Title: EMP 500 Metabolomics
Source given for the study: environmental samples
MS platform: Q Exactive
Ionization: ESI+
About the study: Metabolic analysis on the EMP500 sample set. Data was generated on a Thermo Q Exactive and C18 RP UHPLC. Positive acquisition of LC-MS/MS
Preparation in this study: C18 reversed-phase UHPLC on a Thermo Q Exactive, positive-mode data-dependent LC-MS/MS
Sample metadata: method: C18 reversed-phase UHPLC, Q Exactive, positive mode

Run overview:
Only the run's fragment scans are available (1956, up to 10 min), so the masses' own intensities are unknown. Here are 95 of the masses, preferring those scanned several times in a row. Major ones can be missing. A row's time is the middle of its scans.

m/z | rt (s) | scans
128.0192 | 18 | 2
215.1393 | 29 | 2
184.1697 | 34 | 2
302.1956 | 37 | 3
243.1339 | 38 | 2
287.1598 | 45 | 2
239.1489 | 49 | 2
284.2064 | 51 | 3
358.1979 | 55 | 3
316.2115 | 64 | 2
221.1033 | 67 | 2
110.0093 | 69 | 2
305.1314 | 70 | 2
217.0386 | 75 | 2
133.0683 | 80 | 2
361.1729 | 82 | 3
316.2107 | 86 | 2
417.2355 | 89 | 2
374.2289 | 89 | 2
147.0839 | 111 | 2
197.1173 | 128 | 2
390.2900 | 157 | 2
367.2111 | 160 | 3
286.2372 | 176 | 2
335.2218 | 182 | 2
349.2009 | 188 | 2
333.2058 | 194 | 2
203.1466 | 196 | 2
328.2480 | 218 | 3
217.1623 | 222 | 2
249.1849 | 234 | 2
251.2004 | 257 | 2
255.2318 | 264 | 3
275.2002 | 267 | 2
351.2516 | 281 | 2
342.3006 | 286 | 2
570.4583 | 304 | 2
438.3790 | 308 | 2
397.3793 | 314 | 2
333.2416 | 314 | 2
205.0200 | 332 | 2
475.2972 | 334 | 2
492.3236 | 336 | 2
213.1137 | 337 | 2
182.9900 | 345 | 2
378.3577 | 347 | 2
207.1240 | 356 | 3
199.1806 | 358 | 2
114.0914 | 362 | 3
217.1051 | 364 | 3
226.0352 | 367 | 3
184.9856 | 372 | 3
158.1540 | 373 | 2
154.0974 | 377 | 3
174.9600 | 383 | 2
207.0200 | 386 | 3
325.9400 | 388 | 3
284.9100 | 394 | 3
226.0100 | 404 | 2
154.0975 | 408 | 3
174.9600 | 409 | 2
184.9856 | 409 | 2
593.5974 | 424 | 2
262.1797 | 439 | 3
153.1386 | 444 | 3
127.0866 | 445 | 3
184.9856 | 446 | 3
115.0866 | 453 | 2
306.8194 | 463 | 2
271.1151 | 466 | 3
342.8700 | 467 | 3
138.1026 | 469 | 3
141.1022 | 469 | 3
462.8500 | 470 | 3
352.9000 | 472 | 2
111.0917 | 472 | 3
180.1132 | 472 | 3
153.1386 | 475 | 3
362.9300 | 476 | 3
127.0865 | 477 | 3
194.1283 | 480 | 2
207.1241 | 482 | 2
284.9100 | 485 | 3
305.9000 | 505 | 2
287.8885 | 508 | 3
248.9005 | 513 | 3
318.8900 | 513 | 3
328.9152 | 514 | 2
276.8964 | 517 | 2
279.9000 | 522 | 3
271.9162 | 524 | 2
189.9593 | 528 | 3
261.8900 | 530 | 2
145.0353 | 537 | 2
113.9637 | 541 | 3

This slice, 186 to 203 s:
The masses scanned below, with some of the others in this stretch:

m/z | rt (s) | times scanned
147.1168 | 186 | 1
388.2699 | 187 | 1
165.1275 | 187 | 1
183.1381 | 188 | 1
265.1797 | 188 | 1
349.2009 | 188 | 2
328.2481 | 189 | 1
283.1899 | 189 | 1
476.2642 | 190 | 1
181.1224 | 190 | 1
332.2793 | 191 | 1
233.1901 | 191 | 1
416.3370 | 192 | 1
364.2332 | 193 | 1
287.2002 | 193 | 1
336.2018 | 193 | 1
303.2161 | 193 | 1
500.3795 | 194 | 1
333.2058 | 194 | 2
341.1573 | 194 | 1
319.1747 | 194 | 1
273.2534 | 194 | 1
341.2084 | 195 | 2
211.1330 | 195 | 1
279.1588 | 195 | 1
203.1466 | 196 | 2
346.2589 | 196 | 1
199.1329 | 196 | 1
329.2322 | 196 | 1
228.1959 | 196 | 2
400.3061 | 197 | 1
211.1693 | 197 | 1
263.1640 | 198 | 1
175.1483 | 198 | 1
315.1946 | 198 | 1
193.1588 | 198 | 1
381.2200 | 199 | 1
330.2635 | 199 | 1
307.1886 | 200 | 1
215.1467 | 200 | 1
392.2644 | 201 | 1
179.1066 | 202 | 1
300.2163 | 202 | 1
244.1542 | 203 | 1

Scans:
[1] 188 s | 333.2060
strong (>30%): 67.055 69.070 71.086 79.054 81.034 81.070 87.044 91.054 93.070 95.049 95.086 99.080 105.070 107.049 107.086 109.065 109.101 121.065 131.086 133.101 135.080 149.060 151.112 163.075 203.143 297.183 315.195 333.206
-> Ion formula C20H29O4+; adduct and structure open. Confidence 1.00.
Fragment ions:
  67.055: C5H7+
  69.070: C5H9+
  71.086: C5H11+
  79.054: C6H7+
  81.034: C5H5O+
  81.070: C6H9+
  87.044: C4H7O2+
  91.054: C7H7+
  93.070: C7H9+
  95.049: C6H7O+
  95.086: C7H11+
  99.080: C6H11O+
  105.070: C8H9+
  107.049: C7H7O+
  107.086: C8H11+
  109.065: C7H9O+
  109.101: C8H13+
  121.065: C8H9O+
  131.086: C10H11+
  133.101: C10H13+
  135.080: C9H11O+
  149.060: C9H9O2+
  151.112: C10H15O+
  163.075: C10H11O2+
  203.143: C14H19O+
  315.195: C20H27O3+
  333.206: precursor

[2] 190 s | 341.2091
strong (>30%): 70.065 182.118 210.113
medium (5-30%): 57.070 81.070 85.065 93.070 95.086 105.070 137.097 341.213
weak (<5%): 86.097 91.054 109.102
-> Ion C17H29N2O5+, likely [M+H]+ of C17H28N2O5; structure open. Confidence 0.94.
Fragment ions:
  57.070: C4H9+
  70.065: C4H8N+
  81.070: C6H9+
  85.065: C5H9O+
  86.097: C5H12N+
  93.070: C7H9+
  95.086: C7H11+
  105.070: C8H9+
  137.097: C9H13O+
  182.118: C10H16NO2+
  210.113: C11H16NO3+

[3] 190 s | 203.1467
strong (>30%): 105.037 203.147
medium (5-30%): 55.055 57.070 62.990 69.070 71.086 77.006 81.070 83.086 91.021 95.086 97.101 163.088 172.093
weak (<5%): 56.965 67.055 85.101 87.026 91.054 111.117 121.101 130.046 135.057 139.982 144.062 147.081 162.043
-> Ion C11H23OS+, likely [M+H]+ of C11H22OS; structure open. Confidence 0.72.
Fragment ions:
  55.055: C4H7+
  57.070: C4H9+
  62.990: CH3OS+
  67.055: C5H7+
  69.070: C5H9+
  71.086: C5H11+
  77.006: C2H5OS+
  81.070: C6H9+
  83.086: C6H11+
  85.101: C6H13+
  87.026: C4H7S+
  91.021: C3H7OS+
  95.086: C7H11+
  97.101: C7H13+
  105.037: C4H9OS+
  111.117: C8H15+
  121.101: C9H13+
  203.147: precursor

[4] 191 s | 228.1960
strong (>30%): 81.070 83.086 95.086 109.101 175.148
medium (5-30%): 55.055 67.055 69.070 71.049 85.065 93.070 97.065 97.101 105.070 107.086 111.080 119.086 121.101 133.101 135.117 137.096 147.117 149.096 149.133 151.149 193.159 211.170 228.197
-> Ion formula C13H26NO2+; adduct and structure open. Confidence 1.00.
Fragment ions:
  55.055: C4H7+
  67.055: C5H7+
  69.070: C5H9+
  71.049: C4H7O+
  81.070: C6H9+
  83.086: C6H11+
  85.065: C5H9O+
  93.070: C7H9+
  95.086: C7H11+
  97.065: C6H9O+
  97.101: C7H13+
  105.070: C8H9+
  107.086: C8H11+
  109.101: C8H13+
  111.080: C7H11O+
  119.086: C9H11+
  121.101: C9H13+
  133.101: C10H13+
  135.117: C10H15+
  147.117: C11H15+
  149.133: C11H17+
  151.149: C11H19+
  175.148: C13H19+
  193.159: C13H21O+
  211.170: C13H23O2+
  228.197: precursor

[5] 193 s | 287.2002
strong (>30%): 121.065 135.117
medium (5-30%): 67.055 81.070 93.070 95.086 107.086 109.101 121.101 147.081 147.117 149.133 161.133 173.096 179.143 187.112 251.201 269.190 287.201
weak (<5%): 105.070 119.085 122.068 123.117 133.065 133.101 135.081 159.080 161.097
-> Ion C19H27O2+, likely [M+H]+ of C19H26O2; structure open. Confidence 0.99.
Fragment ions:
  67.055: C5H7+
  81.070: C6H9+
  93.070: C7H9+
  95.086: C7H11+
  105.070: C8H9+
  107.086: C8H11+
  109.101: C8H13+
  121.065: C8H9O+
  121.101: C9H13+
  133.065: C9H9O+
  133.101: C10H13+
  135.081: C9H11O+
  135.117: C10H15+
  147.081: C10H11O+
  147.117: C11H15+
  149.133: C11H17+
  159.080: C11H11O+
  161.133: C12H17+
  173.096: C12H13O+
  179.143: C12H19O+
  187.112: C13H15O+
  269.190: C19H25O+
  287.201: precursor
Candidates for C19H26O2 [M+H]+, with the chance of each:
  Boldenone, CC12C=CC(=O)C=C1CCC1C2CCC2(C)C(O)CCC12, p=0.12
  CC12CCCC1C1CCC3=CC(=O)C=CC3(CO)C1CC2, p=0.06
  CC12CCC3C(CCC4=CC(=O)C=CC43C)C1CC(O)C2, p=0.04
  CC12C=CC(=O)C=C1CCC1C3CCCC3(CO)CCC12, p=0.04
  other, p=0.74

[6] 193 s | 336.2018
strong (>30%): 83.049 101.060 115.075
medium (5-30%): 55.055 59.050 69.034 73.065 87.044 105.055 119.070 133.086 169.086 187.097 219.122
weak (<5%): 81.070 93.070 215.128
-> Ion C15H30NO7+, likely [M+NH4]+ of C15H26O7; structure open. Confidence 0.99.
Fragment ions:
  55.055: C4H7+
  59.050: C3H7O+
  69.034: C4H5O+
  73.065: C4H9O+
  83.049: C5H7O+
  87.044: C4H7O2+
  101.060: C5H9O2+
  105.055: C4H9O3+
  115.075: C6H11O2+
  119.070: C5H11O3+
  133.086: C6H13O3+
  169.086: C9H13O3+
  187.097: C9H15O4+
  215.128: C11H19O4+
  219.122: C10H19O5+

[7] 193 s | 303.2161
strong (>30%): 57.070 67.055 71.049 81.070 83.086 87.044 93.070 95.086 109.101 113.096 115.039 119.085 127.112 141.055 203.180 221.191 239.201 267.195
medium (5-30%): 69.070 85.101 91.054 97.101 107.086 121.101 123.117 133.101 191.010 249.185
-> Ion formula C16H31O5+; adduct and structure open. Confidence 0.91.
Fragment ions:
  57.070: C4H9+
  67.055: C5H7+
  69.070: C5H9+
  71.049: C4H7O+
  81.070: C6H9+
  83.086: C6H11+
  85.101: C6H13+
  87.044: C4H7O2+
  91.054: C7H7+
  93.070: C7H9+
  95.086: C7H11+
  97.101: C7H13+
  107.086: C8H11+
  109.101: C8H13+
  113.096: C7H13O+
  115.039: C5H7O3+
  119.085: C9H11+
  121.101: C9H13+
  123.117: C9H15+
  127.112: C8H15O+
  133.101: C10H13+
  141.055: C7H9O3+
  203.180: C15H23+
  221.191: C15H25O+
  239.201: C15H27O2+
  249.185: C16H25O2+
  267.195: C16H27O3+

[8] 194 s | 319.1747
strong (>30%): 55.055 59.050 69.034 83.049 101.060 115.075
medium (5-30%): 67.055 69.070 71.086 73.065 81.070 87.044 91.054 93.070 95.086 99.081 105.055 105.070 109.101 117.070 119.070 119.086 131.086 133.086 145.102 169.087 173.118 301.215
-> Appears at about the same time as scan 6, and together they fit one molecule, C15H26O7, as [M+NH4]+ there and [M+H]+ here. The ion is then C15H27O7+.
Fragment ions:
  55.055: C4H7+
  59.050: C3H7O+
  67.055: C5H7+
  69.034: C4H5O+
  69.070: C5H9+
  71.086: C5H11+
  73.065: C4H9O+
  81.070: C6H9+
  83.049: C5H7O+
  87.044: C4H7O2+
  91.054: C7H7+
  93.070: C7H9+
  95.086: C7H11+
  99.081: C6H11O+
  101.060: C5H9O2+
  105.055: C4H9O3+
  105.070: C8H9+
  109.101: C8H13+
  115.075: C6H11O2+
  117.070: C9H9+
  119.070: C5H11O3+
  119.086: C9H11+
  131.086: C10H11+
  133.086: C6H13O3+
  145.102: C11H13+
  169.087: C9H13O3+
  173.118: C9H17O3+

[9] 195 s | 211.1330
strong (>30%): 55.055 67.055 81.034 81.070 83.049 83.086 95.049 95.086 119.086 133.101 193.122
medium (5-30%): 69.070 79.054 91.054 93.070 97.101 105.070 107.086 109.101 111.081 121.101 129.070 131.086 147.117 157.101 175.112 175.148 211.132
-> Ion formula C12H19O3+; adduct and structure open. Confidence 1.00.
Fragment ions:
  55.055: C4H7+
  67.055: C5H7+
  69.070: C5H9+
  79.054: C6H7+
  81.034: C5H5O+
  81.070: C6H9+
  83.049: C5H7O+
  83.086: C6H11+
  91.054: C7H7+
  93.070: C7H9+
  95.049: C6H7O+
  95.086: C7H11+
  97.101: C7H13+
  105.070: C8H9+
  107.086: C8H11+
  109.101: C8H13+
  111.081: C7H11O+
  119.086: C9H11+
  121.101: C9H13+
  129.070: C10H9+
  131.086: C10H11+
  133.101: C10H13+
  147.117: C11H15+
  157.101: C12H13+
  175.112: C12H15O+
  193.122: C12H17O2+
  211.132: precursor

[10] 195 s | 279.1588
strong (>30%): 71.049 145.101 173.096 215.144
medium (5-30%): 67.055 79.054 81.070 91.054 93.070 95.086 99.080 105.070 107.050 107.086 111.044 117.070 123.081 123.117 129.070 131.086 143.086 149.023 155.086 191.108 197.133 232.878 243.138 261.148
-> Ion C16H23O4+, likely [M+H]+ of C16H22O4; structure open. Confidence 0.85.
Fragment ions:
  67.055: C5H7+
  71.049: C4H7O+
  79.054: C6H7+
  81.070: C6H9+
  91.054: C7H7+
  93.070: C7H9+
  95.086: C7H11+
  99.080: C6H11O+
  105.070: C8H9+
  107.050: C7H7O+
  107.086: C8H11+
  111.044: C6H7O2+
  117.070: C9H9+
  123.081: C8H11O+
  123.117: C9H15+
  129.070: C10H9+
  131.086: C10H11+
  143.086: C11H11+
  145.101: C11H13+
  149.023: C8H5O3+
  173.096: C12H13O+
  191.108: C12H15O2+
  197.133: C15H17+
  215.144: C15H19O+
  243.138: C16H19O2+
  261.148: C16H21O3+

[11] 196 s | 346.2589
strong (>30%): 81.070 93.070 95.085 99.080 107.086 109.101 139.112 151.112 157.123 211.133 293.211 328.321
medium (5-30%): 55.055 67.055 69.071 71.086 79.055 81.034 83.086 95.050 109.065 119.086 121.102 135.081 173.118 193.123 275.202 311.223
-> Ion C18H36NO5+, likely [M+NH4]+ of C18H32O5; structure open. Confidence 0.95.
Fragment ions:
  55.055: C4H7+
  67.055: C5H7+
  69.071: C5H9+
  71.086: C5H11+
  79.055: C6H7+
  81.034: C5H5O+
  81.070: C6H9+
  83.086: C6H11+
  93.070: C7H9+
  95.050: C6H7O+
  95.085: C7H11+
  99.080: C6H11O+
  107.086: C8H11+
  109.065: C7H9O+
  109.101: C8H13+
  119.086: C9H11+
  121.102: C9H13+
  135.081: C9H11O+
  139.112: C9H15O+
  151.112: C10H15O+
  157.123: C9H17O2+
  173.118: C9H17O3+
  275.202: C18H27O2+
  293.211: C18H29O3+
  311.223: C18H31O4+

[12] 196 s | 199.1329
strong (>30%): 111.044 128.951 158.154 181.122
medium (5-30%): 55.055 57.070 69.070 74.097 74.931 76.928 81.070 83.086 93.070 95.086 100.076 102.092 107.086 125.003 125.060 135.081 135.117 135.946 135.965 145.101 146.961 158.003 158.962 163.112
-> Ion C11H19O3+, likely [M+H]+ of C11H18O3; structure open. Confidence 0.93.
Fragment ions:
  55.055: C4H7+
  57.070: C4H9+
  69.070: C5H9+
  81.070: C6H9+
  83.086: C6H11+
  93.070: C7H9+
  95.086: C7H11+
  107.086: C8H11+
  111.044: C6H7O2+
  125.060: C7H9O2+
  135.081: C9H11O+
  135.117: C10H15+
  145.101: C11H13+
  163.112: C11H15O+
  181.122: C11H17O2+

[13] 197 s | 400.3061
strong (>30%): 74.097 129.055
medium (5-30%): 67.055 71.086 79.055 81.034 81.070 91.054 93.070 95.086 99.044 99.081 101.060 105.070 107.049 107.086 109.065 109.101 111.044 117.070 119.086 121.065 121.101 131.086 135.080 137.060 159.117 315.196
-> Tentative composition C22H42NO5+. Confidence 0.86.
Fragment ions:
  67.055: C5H7+
  71.086: C5H11+
  74.097: C4H12N+
  79.055: C6H7+
  81.034: C5H5O+
  81.070: C6H9+
  91.054: C7H7+
  93.070: C7H9+
  95.086: C7H11+
  99.044: C5H7O2+
  99.081: C6H11O+
  101.060: C5H9O2+
  105.070: C8H9+
  107.049: C7H7O+
  107.086: C8H11+
  109.065: C7H9O+
  109.101: C8H13+
  111.044: C6H7O2+
  117.070: C9H9+
  119.086: C9H11+
  121.065: C8H9O+
  121.101: C9H13+
  129.055: C6H9O3+
  131.086: C10H11+
  135.080: C9H11O+
  137.060: C8H9O2+
  159.117: C12H15+

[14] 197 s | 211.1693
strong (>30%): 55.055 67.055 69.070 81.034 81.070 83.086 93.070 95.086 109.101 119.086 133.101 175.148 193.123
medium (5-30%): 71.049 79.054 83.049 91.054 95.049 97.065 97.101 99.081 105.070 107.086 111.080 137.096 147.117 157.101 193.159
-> Ion formula C13H23O2+; adduct and structure open. Confidence 1.00.
Fragment ions:
  55.055: C4H7+
  67.055: C5H7+
  69.070: C5H9+
  71.049: C4H7O+
  79.054: C6H7+
  81.034: C5H5O+
  81.070: C6H9+
  83.049: C5H7O+
  83.086: C6H11+
  91.054: C7H7+
  93.070: C7H9+
  95.049: C6H7O+
  95.086: C7H11+
  97.065: C6H9O+
  97.101: C7H13+
  99.081: C6H11O+
  105.070: C8H9+
  107.086: C8H11+
  109.101: C8H13+
  111.080: C7H11O+
  133.101: C10H13+
  137.096: C9H13O+
  147.117: C11H15+
  175.148: C13H19+
  193.159: C13H21O+

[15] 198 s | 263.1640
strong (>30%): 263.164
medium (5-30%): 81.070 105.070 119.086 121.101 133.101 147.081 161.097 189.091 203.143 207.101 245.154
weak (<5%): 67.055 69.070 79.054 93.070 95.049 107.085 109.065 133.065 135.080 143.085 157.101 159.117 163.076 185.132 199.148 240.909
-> Ion formula C16H23O3+; adduct and structure open. Confidence 1.00.
Fragment ions:
  67.055: C5H7+
  69.070: C5H9+
  79.054: C6H7+
  81.070: C6H9+
  93.070: C7H9+
  95.049: C6H7O+
  105.070: C8H9+
  107.085: C8H11+
  109.065: C7H9O+
  119.086: C9H11+
  121.101: C9H13+
  133.065: C9H9O+
  133.101: C10H13+
  135.080: C9H11O+
  143.085: C11H11+
  147.081: C10H11O+
  157.101: C12H13+
  159.117: C12H15+
  161.097: C11H13O+
  163.076: C10H11O2+
  185.132: C14H17+
  189.091: C12H13O2+
  199.148: C15H19+
  203.143: C14H19O+
  207.101: C12H15O3+
  245.154: C16H21O2+
  263.164: precursor

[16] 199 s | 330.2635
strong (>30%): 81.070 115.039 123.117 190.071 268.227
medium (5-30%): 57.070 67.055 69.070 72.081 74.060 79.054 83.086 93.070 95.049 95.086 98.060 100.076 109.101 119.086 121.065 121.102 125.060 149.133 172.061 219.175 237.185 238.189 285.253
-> Tentative composition C18H36NO4+. Confidence 0.86.
Fragment ions:
  57.070: C4H9+
  67.055: C5H7+
  69.070: C5H9+
  72.081: C4H10N+
  74.060: C3H8NO+
  79.054: C6H7+
  81.070: C6H9+
  83.086: C6H11+
  93.070: C7H9+
  95.049: C6H7O+
  95.086: C7H11+
  98.060: C5H8NO+
  100.076: C5H10NO+
  109.101: C8H13+
  115.039: C5H7O3+
  119.086: C9H11+
  121.065: C8H9O+
  121.102: C9H13+
  123.117: C9H15+
  125.060: C7H9O2+
  149.133: C11H17+
  219.175: C15H23O+
  237.185: C15H25O2+
  268.227: C16H30NO2+

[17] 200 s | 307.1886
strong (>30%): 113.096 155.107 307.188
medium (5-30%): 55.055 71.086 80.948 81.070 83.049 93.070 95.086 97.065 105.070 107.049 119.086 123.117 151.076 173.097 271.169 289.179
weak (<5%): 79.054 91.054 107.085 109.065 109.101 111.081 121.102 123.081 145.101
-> Losses from the precursor: H2O to 289.179, 2 H2O to 271.169. Tentative formulas, best first: C18H27O4+ 0.76. Assuming C18H27O4+: fragment formulas: 289.179 C18H25O3+, 271.169 C18H23O2+, 173.097 C12H13O+, 155.107 C9H15O2+, 151.076 C9H11O2+, 145.101 C11H13+, 123.117 C9H15+, 123.081 C8H11O+, 121.102 C9H13+, 119.086 C9H11+, 113.096 C7H13O+, 111.081 C7H11O+, 109.101 C8H13+, 109.065 C7H9O+, 107.085 C8H11+, 107.049 C7H7O+, 105.070 C8H9+, 97.065 C6H9O+, 95.086 C7H11+, 93.070 C7H9+, 91.054 C7H7+, 83.049 C5H7O+, 81.070 C6H9+, 79.054 C6H7+, 71.086 C5H11+, 55.055 C4H7+. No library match.

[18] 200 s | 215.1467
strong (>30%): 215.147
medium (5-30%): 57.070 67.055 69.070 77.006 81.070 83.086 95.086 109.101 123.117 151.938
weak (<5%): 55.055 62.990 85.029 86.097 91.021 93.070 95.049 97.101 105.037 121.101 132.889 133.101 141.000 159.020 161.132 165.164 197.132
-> Low-mass fragments fit 165.164 C12H21+, 123.117 C9H15+, 109.101 C8H13+, 97.101 C7H13+, 95.086 C7H11+, 86.097 C5H12N+, 83.086 C6H11+, 81.070 C6H9+, 69.070 C5H9+, 67.055 C5H7+, 57.070 C4H9+, 55.055 C4H7+. Commonly read as 86.097 (leucine or isoleucine immonium), though other structures fit. Formula: undetermined. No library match.

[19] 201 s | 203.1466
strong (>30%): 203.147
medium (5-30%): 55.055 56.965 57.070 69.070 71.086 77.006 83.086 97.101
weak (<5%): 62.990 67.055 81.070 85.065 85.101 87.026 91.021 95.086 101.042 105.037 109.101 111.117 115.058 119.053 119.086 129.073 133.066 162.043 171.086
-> Ion C11H23OS+, likely [M+H]+ of C11H22OS; structure open. Confidence 0.75.
Fragment ions:
  55.055: C4H7+
  57.070: C4H9+
  62.990: CH3OS+
  67.055: C5H7+
  69.070: C5H9+
  71.086: C5H11+
  77.006: C2H5OS+
  81.070: C6H9+
  83.086: C6H11+
  85.065: C5H9O+
  85.101: C6H13+
  87.026: C4H7S+
  91.021: C3H7OS+
  95.086: C7H11+
  97.101: C7H13+
  101.042: C5H9S+
  105.037: C4H9OS+
  109.101: C8H13+
  111.117: C8H15+
  115.058: C6H11S+
  119.053: C5H11OS+
  129.073: C7H13S+
  203.147: precursor

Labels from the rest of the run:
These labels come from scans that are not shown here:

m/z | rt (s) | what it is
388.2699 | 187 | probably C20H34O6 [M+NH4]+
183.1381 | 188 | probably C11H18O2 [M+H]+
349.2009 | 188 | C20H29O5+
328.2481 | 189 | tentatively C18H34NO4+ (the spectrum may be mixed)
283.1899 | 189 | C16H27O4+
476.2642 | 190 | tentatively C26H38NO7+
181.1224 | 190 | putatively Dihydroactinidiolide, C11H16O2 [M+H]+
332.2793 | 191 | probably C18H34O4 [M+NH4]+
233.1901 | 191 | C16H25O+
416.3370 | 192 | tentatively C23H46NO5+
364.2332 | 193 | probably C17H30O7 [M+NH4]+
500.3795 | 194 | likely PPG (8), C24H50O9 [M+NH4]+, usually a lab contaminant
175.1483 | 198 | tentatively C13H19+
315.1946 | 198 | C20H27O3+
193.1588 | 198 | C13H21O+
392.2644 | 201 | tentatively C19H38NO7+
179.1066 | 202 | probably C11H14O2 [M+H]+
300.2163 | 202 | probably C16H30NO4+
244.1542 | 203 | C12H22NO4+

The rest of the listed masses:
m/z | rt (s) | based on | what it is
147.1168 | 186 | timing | probably [M+H-2H2O]+ of the molecule that gives 183.1381 (C11H18O2)
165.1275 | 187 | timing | probably [M+H-H2O]+ of the molecule that gives 183.1381 (C11H18O2)
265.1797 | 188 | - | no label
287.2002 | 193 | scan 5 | probably C19H26O2 [M+H]+
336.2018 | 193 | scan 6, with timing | probably [M+NH4]+ of the molecule that gives 319.1747 (C15H26O7)
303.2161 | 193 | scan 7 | C16H31O5+
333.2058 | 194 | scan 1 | C20H29O4+
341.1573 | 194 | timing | probably [M+Na]+ of the molecule that gives 319.1747 (C15H26O7)
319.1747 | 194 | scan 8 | probably C15H26O7 [M+H]+
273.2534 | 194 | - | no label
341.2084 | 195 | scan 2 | probably C17H28N2O5 [M+H]+
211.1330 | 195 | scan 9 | C12H19O3+
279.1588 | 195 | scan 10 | probably C16H22O4 [M+H]+
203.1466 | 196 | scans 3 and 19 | probably C11H22OS [M+H]+
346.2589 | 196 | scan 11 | probably C18H32O5 [M+NH4]+
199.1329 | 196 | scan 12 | probably C11H18O3 [M+H]+
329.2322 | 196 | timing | probably [M+H]+ of the molecule that gives 346.2589 (C18H32O5)
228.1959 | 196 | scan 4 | C13H26NO2+
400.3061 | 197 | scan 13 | tentatively C22H42NO5+
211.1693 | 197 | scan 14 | C13H23O2+
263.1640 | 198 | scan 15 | C16H23O3+
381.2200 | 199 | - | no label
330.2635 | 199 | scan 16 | tentatively C18H36NO4+
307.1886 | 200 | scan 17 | no label
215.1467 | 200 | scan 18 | no label

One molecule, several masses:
- At 188 s, 3 masses probably come from one molecule, C11H18O2: 183.1381 [M+H]+, 165.1275 [M+H-H2O]+ and 147.1168 [M+H-2H2O]+.
- At 194 s, 3 masses probably come from one molecule, C15H26O7: 319.1747 [M+H]+, 341.1573 [M+Na]+ and 336.2018 [M+NH4]+.
- At 196 s, 2 masses probably come from one molecule, C18H32O5: 346.2589 [M+NH4]+ and 329.2322 [M+H]+.